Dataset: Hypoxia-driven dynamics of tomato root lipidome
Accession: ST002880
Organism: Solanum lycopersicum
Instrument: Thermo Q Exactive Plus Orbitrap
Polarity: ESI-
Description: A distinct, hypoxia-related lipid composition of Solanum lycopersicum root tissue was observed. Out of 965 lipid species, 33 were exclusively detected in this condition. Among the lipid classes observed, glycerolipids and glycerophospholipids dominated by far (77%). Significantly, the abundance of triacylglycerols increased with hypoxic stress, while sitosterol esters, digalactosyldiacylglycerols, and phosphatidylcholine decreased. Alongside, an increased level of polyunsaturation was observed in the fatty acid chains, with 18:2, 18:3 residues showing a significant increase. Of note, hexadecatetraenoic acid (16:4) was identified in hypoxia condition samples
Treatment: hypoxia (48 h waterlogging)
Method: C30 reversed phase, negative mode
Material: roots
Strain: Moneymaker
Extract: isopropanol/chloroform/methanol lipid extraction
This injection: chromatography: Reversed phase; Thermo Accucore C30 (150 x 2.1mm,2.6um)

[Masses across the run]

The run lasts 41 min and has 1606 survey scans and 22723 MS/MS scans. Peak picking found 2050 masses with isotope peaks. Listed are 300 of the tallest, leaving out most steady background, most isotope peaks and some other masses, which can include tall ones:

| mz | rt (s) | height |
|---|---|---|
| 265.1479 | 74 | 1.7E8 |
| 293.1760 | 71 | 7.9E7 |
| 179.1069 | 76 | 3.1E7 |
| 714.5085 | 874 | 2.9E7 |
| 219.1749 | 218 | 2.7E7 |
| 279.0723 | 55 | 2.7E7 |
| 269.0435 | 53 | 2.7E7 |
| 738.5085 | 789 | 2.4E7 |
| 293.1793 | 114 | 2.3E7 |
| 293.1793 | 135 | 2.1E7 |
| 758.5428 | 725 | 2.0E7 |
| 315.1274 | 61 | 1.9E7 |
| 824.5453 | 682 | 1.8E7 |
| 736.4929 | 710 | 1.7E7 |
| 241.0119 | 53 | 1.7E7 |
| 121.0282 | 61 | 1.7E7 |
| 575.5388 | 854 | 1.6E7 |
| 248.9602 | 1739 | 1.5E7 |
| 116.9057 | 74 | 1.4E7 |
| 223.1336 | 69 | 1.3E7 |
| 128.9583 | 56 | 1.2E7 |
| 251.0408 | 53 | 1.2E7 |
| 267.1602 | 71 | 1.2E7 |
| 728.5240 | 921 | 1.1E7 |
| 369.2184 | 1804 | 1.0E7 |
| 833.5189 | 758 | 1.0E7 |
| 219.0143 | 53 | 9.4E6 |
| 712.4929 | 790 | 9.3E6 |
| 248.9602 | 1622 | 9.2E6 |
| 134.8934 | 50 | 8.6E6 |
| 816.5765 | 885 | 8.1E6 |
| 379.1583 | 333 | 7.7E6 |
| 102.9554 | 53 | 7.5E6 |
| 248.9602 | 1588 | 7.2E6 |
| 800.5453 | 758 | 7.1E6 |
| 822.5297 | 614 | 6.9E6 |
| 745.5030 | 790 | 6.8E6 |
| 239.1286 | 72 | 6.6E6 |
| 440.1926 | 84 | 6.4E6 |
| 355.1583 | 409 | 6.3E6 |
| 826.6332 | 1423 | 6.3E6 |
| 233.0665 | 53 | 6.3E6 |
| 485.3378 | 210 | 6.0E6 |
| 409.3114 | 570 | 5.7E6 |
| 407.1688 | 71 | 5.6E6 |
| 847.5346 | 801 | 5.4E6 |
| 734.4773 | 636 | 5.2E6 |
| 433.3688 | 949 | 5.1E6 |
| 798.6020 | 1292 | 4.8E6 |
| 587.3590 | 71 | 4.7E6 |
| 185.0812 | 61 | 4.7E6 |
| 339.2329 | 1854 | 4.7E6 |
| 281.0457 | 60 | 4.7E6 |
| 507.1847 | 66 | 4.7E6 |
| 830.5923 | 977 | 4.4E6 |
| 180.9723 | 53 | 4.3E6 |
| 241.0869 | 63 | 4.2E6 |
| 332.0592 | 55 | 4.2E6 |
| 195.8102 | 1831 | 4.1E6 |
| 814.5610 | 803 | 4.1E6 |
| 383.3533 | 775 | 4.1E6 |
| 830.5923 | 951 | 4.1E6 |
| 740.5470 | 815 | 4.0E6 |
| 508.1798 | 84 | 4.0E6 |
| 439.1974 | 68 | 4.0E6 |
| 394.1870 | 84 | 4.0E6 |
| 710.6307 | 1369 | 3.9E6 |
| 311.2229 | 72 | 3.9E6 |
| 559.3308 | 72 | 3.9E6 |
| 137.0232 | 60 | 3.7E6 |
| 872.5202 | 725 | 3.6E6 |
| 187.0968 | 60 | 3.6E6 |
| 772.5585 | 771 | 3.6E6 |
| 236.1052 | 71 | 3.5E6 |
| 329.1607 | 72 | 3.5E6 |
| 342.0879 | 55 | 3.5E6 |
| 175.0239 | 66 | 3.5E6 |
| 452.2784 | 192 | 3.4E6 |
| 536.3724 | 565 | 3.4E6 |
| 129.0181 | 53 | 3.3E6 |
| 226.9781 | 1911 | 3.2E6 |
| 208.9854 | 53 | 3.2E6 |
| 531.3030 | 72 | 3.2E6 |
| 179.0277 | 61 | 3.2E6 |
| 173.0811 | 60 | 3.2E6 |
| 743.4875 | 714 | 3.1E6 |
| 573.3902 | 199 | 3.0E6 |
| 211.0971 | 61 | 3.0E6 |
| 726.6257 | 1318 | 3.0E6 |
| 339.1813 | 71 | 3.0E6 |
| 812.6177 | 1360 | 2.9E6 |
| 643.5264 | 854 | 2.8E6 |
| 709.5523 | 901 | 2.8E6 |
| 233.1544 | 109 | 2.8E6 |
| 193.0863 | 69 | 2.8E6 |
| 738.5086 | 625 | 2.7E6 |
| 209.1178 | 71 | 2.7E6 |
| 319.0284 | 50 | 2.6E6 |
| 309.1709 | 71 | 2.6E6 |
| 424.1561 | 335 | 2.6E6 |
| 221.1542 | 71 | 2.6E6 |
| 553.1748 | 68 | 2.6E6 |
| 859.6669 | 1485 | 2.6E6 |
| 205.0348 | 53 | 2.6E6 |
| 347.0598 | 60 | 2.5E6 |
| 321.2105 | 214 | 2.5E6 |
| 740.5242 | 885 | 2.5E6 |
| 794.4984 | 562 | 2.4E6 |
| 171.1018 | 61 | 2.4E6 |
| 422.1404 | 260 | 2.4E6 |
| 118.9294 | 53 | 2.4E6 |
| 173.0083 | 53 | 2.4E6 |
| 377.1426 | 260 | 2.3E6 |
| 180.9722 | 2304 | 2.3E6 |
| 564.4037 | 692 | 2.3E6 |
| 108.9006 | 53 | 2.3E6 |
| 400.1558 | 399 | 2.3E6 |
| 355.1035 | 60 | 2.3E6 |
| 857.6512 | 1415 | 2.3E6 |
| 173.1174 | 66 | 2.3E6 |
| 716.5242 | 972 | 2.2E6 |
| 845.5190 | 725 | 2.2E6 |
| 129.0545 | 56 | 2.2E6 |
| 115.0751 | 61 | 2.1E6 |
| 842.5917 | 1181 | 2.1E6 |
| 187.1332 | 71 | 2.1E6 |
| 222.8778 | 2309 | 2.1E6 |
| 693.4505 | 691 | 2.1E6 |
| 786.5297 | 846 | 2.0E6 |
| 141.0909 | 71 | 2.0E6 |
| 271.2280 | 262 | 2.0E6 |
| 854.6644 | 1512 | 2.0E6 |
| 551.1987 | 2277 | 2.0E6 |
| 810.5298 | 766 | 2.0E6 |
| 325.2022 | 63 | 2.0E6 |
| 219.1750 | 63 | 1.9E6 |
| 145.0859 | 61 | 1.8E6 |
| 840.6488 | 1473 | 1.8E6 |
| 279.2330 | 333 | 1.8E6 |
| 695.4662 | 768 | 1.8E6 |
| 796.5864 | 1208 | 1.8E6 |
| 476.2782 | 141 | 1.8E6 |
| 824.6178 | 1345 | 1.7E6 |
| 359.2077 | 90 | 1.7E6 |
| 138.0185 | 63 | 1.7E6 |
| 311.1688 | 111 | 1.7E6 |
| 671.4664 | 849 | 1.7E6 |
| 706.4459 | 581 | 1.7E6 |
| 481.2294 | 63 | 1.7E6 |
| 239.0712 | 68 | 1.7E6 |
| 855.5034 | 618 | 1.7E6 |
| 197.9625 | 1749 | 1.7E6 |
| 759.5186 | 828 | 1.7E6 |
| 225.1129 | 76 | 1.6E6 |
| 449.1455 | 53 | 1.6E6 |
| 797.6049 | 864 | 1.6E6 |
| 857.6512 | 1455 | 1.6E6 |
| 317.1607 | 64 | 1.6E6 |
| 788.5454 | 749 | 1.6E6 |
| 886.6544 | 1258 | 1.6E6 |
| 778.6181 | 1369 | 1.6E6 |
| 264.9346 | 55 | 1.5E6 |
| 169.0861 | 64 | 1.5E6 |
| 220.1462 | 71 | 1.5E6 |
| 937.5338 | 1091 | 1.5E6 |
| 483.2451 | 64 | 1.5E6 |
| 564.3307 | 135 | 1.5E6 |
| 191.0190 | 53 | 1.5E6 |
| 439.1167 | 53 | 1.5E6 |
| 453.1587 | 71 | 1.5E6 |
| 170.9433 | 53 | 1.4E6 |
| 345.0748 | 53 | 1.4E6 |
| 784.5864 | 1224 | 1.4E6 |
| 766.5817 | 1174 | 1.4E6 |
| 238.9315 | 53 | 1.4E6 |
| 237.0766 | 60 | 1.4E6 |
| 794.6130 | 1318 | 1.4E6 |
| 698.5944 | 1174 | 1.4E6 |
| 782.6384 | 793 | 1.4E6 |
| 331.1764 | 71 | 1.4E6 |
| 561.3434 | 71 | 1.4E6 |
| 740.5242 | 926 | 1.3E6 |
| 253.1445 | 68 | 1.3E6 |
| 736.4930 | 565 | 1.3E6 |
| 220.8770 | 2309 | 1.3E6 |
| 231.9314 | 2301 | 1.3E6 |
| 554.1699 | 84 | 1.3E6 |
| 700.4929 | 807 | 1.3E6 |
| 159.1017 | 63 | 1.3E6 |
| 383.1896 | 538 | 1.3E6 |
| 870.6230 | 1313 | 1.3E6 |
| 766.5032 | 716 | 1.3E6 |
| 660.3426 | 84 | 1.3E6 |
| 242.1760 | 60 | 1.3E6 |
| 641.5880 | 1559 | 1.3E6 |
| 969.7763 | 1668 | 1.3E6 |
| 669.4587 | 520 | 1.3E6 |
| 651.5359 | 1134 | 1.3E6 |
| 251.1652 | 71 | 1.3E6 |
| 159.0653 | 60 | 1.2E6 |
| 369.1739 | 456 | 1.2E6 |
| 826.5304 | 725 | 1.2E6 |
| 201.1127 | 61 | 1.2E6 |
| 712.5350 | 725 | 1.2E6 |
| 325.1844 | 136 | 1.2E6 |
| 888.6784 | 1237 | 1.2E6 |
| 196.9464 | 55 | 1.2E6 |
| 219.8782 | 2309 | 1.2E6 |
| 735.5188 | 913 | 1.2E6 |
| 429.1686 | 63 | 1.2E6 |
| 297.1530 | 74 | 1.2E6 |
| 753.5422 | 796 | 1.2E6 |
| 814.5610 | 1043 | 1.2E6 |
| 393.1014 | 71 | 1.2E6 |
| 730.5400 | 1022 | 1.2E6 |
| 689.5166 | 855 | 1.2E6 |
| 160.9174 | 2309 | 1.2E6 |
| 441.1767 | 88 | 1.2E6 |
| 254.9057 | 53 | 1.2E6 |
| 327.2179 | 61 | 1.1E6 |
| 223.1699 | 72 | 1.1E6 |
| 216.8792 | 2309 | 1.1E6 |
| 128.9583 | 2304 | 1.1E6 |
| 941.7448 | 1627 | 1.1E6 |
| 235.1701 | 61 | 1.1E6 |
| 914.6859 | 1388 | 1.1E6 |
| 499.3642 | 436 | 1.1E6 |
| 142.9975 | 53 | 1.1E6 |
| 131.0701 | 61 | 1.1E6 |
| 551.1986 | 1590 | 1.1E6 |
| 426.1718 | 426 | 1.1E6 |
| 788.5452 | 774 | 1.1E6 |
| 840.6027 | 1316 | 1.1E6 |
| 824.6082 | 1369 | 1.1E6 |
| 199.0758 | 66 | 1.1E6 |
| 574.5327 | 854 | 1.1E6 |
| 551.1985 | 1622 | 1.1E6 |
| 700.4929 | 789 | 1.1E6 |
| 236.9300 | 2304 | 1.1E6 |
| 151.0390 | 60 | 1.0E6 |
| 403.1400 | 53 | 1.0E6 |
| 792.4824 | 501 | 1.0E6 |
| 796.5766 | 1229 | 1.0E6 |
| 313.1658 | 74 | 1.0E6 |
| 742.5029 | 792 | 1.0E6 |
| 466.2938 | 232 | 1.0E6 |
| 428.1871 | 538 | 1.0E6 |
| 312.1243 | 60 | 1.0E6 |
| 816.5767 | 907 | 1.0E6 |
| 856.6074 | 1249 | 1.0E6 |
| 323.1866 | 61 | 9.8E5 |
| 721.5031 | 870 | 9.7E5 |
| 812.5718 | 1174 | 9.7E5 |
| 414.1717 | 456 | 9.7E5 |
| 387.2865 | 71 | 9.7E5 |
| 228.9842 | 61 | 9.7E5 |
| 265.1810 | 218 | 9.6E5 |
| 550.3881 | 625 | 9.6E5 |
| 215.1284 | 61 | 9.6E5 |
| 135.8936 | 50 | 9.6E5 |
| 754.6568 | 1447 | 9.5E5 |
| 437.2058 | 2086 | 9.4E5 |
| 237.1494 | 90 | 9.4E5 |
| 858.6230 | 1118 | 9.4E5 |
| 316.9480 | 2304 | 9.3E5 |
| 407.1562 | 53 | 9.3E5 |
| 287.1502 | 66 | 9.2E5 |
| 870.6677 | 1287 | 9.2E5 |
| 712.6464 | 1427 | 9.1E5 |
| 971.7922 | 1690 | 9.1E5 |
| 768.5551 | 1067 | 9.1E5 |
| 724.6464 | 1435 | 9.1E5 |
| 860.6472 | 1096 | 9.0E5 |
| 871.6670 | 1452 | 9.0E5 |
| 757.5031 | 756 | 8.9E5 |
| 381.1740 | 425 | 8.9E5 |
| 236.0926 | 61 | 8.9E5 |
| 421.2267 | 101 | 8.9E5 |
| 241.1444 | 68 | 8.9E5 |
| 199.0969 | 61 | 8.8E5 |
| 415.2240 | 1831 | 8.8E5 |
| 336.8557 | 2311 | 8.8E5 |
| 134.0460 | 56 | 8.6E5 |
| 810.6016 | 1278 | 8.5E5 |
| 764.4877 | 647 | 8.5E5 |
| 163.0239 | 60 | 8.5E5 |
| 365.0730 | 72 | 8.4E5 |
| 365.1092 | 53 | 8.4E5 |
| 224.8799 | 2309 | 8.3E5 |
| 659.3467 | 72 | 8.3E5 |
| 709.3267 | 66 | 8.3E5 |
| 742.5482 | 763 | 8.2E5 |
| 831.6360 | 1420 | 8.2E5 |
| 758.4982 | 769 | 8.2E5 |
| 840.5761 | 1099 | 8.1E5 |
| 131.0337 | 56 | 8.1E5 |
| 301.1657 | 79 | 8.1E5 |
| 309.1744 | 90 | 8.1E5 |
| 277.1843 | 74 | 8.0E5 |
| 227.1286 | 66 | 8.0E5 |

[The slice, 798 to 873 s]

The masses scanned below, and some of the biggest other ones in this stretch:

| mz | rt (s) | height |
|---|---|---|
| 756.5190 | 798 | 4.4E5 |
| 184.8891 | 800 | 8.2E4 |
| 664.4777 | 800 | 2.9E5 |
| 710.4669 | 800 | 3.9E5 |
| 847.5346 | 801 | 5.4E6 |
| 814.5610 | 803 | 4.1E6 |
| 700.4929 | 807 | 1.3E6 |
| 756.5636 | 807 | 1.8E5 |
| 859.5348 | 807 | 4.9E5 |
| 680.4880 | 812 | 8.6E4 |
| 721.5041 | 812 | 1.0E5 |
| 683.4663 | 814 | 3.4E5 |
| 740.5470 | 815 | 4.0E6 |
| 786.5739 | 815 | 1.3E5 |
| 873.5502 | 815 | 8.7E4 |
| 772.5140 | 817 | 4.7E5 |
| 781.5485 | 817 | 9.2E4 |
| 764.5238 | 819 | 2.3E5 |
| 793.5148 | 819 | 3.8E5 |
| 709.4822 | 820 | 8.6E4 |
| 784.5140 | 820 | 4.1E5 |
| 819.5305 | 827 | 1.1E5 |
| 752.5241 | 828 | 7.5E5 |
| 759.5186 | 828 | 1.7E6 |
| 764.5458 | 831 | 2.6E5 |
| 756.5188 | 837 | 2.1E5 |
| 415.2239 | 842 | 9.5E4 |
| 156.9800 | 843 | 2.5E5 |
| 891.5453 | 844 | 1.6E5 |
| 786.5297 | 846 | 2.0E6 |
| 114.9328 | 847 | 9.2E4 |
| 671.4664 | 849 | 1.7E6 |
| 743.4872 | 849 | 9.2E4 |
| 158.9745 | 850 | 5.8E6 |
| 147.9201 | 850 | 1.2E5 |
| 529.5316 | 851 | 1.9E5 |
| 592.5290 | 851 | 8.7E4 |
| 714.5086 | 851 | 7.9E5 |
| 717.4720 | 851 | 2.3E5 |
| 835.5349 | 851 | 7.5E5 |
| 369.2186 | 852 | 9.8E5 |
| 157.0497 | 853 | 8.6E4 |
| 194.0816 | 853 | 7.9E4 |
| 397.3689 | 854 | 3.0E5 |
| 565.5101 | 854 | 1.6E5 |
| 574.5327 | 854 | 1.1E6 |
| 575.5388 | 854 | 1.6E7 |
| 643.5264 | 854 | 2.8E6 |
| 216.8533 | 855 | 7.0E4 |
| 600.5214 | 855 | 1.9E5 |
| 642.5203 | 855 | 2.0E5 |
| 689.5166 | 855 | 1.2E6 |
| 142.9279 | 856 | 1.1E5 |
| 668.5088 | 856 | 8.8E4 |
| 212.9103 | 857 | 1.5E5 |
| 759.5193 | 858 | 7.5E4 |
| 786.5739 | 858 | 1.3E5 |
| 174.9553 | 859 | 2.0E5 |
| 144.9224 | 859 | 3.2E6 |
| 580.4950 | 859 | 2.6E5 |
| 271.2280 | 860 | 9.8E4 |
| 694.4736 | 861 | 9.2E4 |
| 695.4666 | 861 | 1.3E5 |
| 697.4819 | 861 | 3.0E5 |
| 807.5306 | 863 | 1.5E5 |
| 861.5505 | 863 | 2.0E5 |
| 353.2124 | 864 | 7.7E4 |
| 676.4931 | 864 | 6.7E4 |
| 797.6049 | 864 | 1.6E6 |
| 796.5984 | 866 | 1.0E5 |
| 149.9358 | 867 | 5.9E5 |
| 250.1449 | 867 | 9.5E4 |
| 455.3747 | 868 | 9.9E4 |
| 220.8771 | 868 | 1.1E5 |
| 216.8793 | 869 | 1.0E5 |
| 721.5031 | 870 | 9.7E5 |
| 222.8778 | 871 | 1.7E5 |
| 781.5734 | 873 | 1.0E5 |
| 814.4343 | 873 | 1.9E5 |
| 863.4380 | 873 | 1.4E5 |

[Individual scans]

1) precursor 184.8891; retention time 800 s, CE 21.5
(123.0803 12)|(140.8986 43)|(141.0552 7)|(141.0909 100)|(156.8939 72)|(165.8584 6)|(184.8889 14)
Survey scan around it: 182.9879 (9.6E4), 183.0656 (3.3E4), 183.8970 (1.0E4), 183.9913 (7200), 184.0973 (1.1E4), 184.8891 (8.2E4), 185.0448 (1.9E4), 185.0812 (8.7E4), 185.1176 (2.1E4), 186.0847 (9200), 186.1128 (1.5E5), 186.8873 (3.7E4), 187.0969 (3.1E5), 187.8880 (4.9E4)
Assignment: Losses from the precursor: CO to 156.8939, CO2 to 140.8986. The spectrum may be mixed.

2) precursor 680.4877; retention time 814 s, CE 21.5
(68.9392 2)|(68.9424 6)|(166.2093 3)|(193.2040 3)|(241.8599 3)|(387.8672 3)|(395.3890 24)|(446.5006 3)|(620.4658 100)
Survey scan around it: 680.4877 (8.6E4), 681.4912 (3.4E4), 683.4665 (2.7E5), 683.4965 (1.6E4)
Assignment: Ion formula C35H71NO9P-; adduct and structure open.
Peak formulas, by exact mass:
395.3890: C26H51O2-
620.4658: C33H67NO7P- loss of C2H4O2

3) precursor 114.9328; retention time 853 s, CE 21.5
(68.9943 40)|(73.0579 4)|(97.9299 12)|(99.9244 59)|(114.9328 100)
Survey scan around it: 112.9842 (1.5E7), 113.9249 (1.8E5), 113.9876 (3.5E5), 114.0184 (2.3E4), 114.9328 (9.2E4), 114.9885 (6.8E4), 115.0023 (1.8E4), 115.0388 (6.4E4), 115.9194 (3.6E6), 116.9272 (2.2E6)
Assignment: Reads as inorganic or metal-containing ion. This scan alone may not settle the call. The spectrum may be mixed.

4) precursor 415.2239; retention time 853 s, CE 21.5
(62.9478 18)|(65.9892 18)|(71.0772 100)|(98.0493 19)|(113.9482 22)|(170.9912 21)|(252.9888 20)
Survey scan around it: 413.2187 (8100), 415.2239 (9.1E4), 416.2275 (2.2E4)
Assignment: Ion formula probably C23H31N2O5-. Another ion of the same compound would help confirm this. Some main peaks are unassigned, so the spectrum may be mixed.

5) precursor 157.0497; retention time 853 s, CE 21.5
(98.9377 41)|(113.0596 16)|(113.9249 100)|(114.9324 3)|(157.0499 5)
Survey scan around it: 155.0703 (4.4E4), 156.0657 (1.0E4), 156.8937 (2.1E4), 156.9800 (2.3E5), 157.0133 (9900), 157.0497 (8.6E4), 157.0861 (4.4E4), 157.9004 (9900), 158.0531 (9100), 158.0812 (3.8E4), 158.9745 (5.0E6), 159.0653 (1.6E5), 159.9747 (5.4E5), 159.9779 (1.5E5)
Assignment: Reads as inorganic or metal-containing ion. The spectrum may be mixed.

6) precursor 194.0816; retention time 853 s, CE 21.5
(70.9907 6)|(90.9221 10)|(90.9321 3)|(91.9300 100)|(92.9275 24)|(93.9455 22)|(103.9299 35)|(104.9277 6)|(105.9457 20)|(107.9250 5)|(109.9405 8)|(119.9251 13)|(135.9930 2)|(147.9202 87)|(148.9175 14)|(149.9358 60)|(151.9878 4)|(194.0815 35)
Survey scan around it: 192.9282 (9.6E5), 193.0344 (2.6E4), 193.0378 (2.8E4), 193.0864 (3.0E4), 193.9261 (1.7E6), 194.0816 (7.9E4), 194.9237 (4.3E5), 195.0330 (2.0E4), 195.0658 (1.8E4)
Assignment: Reads as inorganic or metal-containing ion. The spectrum may be mixed.

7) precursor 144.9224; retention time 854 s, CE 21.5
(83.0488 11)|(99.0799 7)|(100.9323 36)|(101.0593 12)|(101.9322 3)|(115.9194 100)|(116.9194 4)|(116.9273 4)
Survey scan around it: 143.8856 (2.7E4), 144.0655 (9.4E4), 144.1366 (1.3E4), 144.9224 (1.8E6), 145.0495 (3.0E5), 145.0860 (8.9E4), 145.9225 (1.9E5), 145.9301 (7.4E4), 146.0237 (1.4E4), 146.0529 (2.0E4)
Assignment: Reads as inorganic or metal-containing ion.

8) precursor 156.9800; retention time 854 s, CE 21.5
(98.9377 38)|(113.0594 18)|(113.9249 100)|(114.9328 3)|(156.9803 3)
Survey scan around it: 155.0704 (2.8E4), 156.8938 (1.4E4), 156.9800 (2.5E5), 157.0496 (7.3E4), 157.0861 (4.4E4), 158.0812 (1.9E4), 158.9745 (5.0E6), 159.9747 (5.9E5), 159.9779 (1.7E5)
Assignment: Reads as inorganic or metal-containing ion.

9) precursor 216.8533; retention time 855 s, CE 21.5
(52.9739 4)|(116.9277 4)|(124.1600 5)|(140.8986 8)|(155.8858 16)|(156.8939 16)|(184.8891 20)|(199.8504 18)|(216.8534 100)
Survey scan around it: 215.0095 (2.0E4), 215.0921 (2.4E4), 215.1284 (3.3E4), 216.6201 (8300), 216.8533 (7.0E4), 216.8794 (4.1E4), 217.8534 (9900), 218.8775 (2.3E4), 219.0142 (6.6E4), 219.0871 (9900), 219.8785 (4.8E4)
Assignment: Reads as inorganic or metal-containing ion.

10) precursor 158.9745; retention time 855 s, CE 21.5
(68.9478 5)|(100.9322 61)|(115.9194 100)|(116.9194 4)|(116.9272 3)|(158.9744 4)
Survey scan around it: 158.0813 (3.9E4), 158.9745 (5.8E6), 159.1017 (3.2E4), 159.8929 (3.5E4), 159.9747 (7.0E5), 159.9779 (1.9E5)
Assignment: Reads as inorganic or metal-containing ion.

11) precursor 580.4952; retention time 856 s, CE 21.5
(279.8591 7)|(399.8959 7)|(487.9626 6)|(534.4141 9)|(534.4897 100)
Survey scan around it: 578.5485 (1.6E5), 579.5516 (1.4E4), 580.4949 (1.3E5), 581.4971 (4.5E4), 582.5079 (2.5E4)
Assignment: Ion formula C35H66NO5-; adduct and structure open.
Peak formulas, by exact mass:
534.4897: C34H64NO3- loss of CH2O2

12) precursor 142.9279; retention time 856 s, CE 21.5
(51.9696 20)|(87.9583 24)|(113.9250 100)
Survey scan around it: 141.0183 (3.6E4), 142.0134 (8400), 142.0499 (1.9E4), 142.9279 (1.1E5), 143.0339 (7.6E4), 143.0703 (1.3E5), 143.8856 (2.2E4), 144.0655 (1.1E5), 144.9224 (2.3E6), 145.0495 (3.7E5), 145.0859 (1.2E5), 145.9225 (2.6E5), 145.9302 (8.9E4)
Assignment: Reads as inorganic or metal-containing ion. This scan alone may not settle the call. The spectrum may be mixed.

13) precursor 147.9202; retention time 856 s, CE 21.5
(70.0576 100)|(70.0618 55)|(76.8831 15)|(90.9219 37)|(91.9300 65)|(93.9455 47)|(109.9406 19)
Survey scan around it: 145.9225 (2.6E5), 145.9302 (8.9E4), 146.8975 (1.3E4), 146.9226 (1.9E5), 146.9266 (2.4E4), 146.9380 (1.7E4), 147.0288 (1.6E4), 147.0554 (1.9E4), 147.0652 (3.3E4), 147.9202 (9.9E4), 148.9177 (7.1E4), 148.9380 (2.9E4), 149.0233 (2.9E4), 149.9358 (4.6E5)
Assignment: Reads as inorganic or metal-containing ion. This scan alone may not settle the call.

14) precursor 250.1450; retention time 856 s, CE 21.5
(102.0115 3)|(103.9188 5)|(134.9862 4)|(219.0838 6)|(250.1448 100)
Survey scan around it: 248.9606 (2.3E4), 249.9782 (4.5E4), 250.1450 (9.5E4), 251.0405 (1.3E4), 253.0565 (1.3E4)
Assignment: Reads as inorganic or metal-containing ion. This scan alone may not settle the call.

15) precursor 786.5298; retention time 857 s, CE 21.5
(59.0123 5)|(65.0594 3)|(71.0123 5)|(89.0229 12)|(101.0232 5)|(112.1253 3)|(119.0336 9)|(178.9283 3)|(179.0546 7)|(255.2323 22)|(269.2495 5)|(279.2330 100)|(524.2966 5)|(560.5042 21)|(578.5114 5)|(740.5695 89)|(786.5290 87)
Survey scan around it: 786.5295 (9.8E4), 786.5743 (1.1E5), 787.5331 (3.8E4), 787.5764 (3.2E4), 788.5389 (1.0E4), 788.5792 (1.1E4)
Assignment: Ion formula probably C42H77NO10P-. The spectrum may be mixed.
Peak formulas, by exact mass:
255.2323: C16H31O2-
269.2495: C17H33O2-
279.2330: C18H31O2-
560.5042: C36H66NO3-
786.5290: C42H77NO10P- precursor

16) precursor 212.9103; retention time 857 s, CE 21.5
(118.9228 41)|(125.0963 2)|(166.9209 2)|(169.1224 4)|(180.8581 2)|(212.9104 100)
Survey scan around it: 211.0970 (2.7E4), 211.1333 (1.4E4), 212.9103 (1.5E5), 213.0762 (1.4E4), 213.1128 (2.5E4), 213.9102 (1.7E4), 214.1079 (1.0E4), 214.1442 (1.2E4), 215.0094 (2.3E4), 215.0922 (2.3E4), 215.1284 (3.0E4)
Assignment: Reads as inorganic or metal-containing ion. This scan alone may not settle the call.

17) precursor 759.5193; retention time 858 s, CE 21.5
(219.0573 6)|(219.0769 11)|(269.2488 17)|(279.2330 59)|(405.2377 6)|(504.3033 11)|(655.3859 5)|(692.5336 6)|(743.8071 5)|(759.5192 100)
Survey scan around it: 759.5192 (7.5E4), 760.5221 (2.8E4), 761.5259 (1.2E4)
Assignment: Likely formula C41H77O10P ([M-H]-, ion C41H76O10P-). This scan alone may not settle the call.
Peak formulas, by exact mass:
269.2488: C17H33O2-
279.2330: C18H31O2-
759.5192: C41H76O10P- precursor

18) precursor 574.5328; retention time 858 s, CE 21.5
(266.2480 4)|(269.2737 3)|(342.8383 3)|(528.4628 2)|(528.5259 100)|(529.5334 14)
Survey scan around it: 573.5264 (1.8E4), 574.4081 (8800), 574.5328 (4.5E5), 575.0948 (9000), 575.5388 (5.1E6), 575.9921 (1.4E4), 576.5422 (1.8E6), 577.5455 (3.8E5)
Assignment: Reads as inorganic or metal-containing ion. This scan alone may not settle the call.

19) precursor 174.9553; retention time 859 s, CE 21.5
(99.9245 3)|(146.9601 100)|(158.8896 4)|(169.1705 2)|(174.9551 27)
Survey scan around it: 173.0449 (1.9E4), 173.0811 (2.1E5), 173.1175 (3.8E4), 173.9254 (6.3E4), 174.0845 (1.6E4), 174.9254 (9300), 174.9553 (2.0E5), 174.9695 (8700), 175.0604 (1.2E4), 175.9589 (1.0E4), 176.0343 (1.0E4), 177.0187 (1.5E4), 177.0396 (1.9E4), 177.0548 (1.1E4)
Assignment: Reads as inorganic or metal-containing ion. This scan alone may not settle the call.

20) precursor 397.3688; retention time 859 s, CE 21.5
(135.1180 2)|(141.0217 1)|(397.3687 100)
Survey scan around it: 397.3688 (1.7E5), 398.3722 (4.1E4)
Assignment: Ion formula C25H49O3-; adduct and structure open. This scan alone may not settle the call.
Chance of each structure for C25H50O3 [M-H]-:
12-hydroxypentacosanoic acid, CCCCCCCCCCCCCC(O)CCCCCCCCCCC(=O)O (0.06)
11-hydroxypentacosanoic acid, CCCCCCCCCCCCCCC(O)CCCCCCCCCC(=O)O (0.06)
13-hydroxypentacosanoic acid, CCCCCCCCCCCCC(O)CCCCCCCCCCCC(=O)O (in silico) (0.04)
something else (0.84)
Peak formulas, by exact mass:
135.1180: C10H15-
397.3687: C25H49O3- precursor

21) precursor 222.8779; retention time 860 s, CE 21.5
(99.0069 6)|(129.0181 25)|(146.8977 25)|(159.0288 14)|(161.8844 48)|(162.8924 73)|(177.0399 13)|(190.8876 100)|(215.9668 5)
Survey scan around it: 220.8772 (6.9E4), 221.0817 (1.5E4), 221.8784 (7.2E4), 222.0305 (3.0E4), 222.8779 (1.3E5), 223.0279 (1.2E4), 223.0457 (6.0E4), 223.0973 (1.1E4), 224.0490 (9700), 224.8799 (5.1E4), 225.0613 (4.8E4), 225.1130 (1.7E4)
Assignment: Reads as inorganic or metal-containing ion.

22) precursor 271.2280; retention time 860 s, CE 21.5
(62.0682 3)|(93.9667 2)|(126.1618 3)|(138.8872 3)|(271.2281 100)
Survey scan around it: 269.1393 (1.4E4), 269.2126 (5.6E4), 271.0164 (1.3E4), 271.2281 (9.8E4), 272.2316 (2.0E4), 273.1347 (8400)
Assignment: Ion formula probably C16H31O3-.

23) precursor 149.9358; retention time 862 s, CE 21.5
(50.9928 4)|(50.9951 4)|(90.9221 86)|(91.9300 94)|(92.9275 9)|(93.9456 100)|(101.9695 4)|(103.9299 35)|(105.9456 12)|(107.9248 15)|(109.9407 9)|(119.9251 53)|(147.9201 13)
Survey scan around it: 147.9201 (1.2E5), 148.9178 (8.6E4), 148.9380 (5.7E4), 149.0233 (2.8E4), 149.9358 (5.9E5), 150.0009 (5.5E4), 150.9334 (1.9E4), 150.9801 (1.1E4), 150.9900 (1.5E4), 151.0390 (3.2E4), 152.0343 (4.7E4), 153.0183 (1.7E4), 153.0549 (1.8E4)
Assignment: Reads as inorganic or metal-containing ion.

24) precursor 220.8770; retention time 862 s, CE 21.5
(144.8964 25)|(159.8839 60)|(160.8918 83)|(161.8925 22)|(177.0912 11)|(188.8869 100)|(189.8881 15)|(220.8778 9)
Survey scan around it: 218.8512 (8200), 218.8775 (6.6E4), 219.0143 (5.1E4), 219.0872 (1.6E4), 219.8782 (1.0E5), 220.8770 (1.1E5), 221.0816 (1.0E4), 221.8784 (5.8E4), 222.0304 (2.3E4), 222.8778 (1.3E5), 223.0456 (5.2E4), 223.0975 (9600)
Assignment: Reads as inorganic or metal-containing ion.

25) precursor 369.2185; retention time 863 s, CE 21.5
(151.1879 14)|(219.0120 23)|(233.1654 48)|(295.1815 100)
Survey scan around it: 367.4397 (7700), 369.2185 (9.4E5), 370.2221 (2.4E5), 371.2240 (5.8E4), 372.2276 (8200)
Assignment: Ion formula probably C22H29N2O3-.
Peak formulas, by exact mass:
233.1654: C14H21N2O-
295.1815: C19H23N2O- loss of C3H6O2

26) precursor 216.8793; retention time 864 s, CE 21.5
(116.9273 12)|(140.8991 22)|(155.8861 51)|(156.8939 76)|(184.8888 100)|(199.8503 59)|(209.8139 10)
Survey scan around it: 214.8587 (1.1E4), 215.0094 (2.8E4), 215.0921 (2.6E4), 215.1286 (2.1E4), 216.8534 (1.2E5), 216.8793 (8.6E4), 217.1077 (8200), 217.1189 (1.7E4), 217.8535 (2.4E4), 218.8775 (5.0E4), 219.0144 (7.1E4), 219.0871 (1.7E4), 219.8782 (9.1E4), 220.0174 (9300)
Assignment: Reads as inorganic or metal-containing ion. The spectrum may be mixed.

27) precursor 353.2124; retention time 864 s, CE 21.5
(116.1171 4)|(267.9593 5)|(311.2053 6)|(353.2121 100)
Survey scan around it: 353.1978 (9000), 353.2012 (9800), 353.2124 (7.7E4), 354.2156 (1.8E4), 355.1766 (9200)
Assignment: Ion formula probably C23H29O3-.

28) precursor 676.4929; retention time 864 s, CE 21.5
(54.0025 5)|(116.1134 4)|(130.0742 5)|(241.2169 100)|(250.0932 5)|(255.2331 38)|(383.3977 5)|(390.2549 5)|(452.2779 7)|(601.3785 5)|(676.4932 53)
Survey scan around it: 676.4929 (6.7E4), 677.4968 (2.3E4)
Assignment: Ion formula C36H71NO8P-; adduct and structure open.
Peak formulas, by exact mass:
241.2169: C15H29O2-
255.2331: C16H31O2-
452.2779: C21H43NO7P-
676.4932: C36H71NO8P- precursor

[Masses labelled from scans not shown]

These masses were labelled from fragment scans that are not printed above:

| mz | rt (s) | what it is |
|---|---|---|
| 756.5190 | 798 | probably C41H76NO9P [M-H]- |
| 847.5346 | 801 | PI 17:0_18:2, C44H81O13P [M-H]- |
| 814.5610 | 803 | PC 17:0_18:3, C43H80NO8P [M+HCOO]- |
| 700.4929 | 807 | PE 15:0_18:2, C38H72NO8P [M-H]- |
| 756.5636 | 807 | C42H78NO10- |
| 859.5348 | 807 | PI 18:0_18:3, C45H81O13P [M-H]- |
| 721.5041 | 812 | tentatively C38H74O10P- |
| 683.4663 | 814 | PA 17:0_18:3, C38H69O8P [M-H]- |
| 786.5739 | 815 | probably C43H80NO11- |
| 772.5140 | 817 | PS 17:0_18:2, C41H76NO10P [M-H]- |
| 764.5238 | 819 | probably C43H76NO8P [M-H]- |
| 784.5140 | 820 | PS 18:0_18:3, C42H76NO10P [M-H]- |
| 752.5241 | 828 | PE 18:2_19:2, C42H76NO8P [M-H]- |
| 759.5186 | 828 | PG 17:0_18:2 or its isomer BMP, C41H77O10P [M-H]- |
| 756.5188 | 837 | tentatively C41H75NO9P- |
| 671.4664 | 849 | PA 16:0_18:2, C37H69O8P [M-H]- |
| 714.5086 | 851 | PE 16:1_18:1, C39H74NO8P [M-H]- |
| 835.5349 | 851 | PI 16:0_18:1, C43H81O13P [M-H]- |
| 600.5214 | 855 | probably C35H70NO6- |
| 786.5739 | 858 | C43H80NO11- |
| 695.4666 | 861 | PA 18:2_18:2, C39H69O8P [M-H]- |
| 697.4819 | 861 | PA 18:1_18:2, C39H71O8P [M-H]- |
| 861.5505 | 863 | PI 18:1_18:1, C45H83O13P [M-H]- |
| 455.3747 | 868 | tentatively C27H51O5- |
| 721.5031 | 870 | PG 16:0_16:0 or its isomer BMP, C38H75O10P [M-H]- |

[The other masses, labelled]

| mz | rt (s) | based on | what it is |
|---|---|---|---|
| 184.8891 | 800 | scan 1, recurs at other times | unknown (perhaps background, or a peak's tail) |
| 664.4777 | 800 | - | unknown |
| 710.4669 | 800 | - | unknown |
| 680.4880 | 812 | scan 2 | C35H71NO9P- |
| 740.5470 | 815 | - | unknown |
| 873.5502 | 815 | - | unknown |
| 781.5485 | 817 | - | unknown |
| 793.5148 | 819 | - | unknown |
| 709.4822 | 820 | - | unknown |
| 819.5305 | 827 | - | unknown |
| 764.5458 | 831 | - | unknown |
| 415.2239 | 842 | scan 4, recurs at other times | tentatively C23H31N2O5- (the spectrum may be mixed) (perhaps background, or a peak's tail) |
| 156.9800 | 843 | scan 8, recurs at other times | probably an inorganic or metal-containing ion (perhaps background, or a peak's tail) |
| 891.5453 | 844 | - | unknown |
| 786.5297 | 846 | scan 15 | tentatively C42H77NO10P- (the spectrum may be mixed) |
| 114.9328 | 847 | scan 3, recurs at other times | probably an inorganic or metal-containing ion (perhaps background, or a peak's tail) |
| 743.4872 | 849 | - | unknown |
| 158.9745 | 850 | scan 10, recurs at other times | probably an inorganic or metal-containing ion (perhaps background, or a peak's tail) |
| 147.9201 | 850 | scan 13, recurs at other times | probably an inorganic or metal-containing ion (perhaps background, or a peak's tail) |
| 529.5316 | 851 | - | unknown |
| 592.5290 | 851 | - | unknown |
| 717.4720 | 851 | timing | probably [M+HCOO]- of the molecule that gives 671.4664 (PA 16:0_18:2) |
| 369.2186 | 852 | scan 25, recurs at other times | tentatively C22H29N2O3- (perhaps background, or a peak's tail) |
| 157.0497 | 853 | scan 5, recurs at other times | probably an inorganic or metal-containing ion (perhaps background, or a peak's tail) |
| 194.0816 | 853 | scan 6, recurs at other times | probably an inorganic or metal-containing ion (perhaps background, or a peak's tail) |
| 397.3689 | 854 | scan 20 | probably C25H49O3- |
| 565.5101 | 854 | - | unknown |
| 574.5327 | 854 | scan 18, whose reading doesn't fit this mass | unknown |
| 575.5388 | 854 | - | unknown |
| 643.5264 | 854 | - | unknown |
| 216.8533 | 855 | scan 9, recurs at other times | probably an inorganic or metal-containing ion (perhaps background, or a peak's tail) |
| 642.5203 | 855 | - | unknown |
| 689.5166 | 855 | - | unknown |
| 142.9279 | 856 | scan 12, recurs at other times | probably an inorganic or metal-containing ion (perhaps background, or a peak's tail) |
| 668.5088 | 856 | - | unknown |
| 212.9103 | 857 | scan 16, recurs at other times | probably an inorganic or metal-containing ion (perhaps background, or a peak's tail) |
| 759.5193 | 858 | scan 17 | probably C41H77O10P [M-H]- |
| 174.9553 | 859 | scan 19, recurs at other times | probably an inorganic or metal-containing ion (perhaps background, or a peak's tail) |
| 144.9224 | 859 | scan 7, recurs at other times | probably an inorganic or metal-containing ion (perhaps background, or a peak's tail) |
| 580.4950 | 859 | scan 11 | C35H66NO5- |
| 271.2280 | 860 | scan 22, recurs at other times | tentatively C16H31O3- (perhaps background, or a peak's tail) |
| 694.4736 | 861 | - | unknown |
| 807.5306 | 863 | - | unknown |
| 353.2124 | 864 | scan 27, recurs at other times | tentatively C23H29O3- (perhaps background, or a peak's tail) |
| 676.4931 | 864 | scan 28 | C36H71NO8P- |
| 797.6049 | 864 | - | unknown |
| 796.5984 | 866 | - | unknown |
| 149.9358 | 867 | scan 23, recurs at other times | probably an inorganic or metal-containing ion (perhaps background, or a peak's tail) |
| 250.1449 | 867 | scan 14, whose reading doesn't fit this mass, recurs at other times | unknown (perhaps background, or a peak's tail) |
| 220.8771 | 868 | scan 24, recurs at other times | probably an inorganic or metal-containing ion (perhaps background, or a peak's tail) |
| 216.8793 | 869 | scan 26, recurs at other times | probably an inorganic or metal-containing ion (perhaps background, or a peak's tail) |
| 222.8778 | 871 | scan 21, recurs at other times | probably an inorganic or metal-containing ion (perhaps background, or a peak's tail) |
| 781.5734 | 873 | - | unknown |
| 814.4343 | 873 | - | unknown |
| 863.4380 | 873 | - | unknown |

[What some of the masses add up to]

- At 849 s, 2 masses probably come from one molecule, PA 16:0_18:2 (C37H69O8P): 671.4664 [M-H]- and 717.4720 [M+HCOO]-.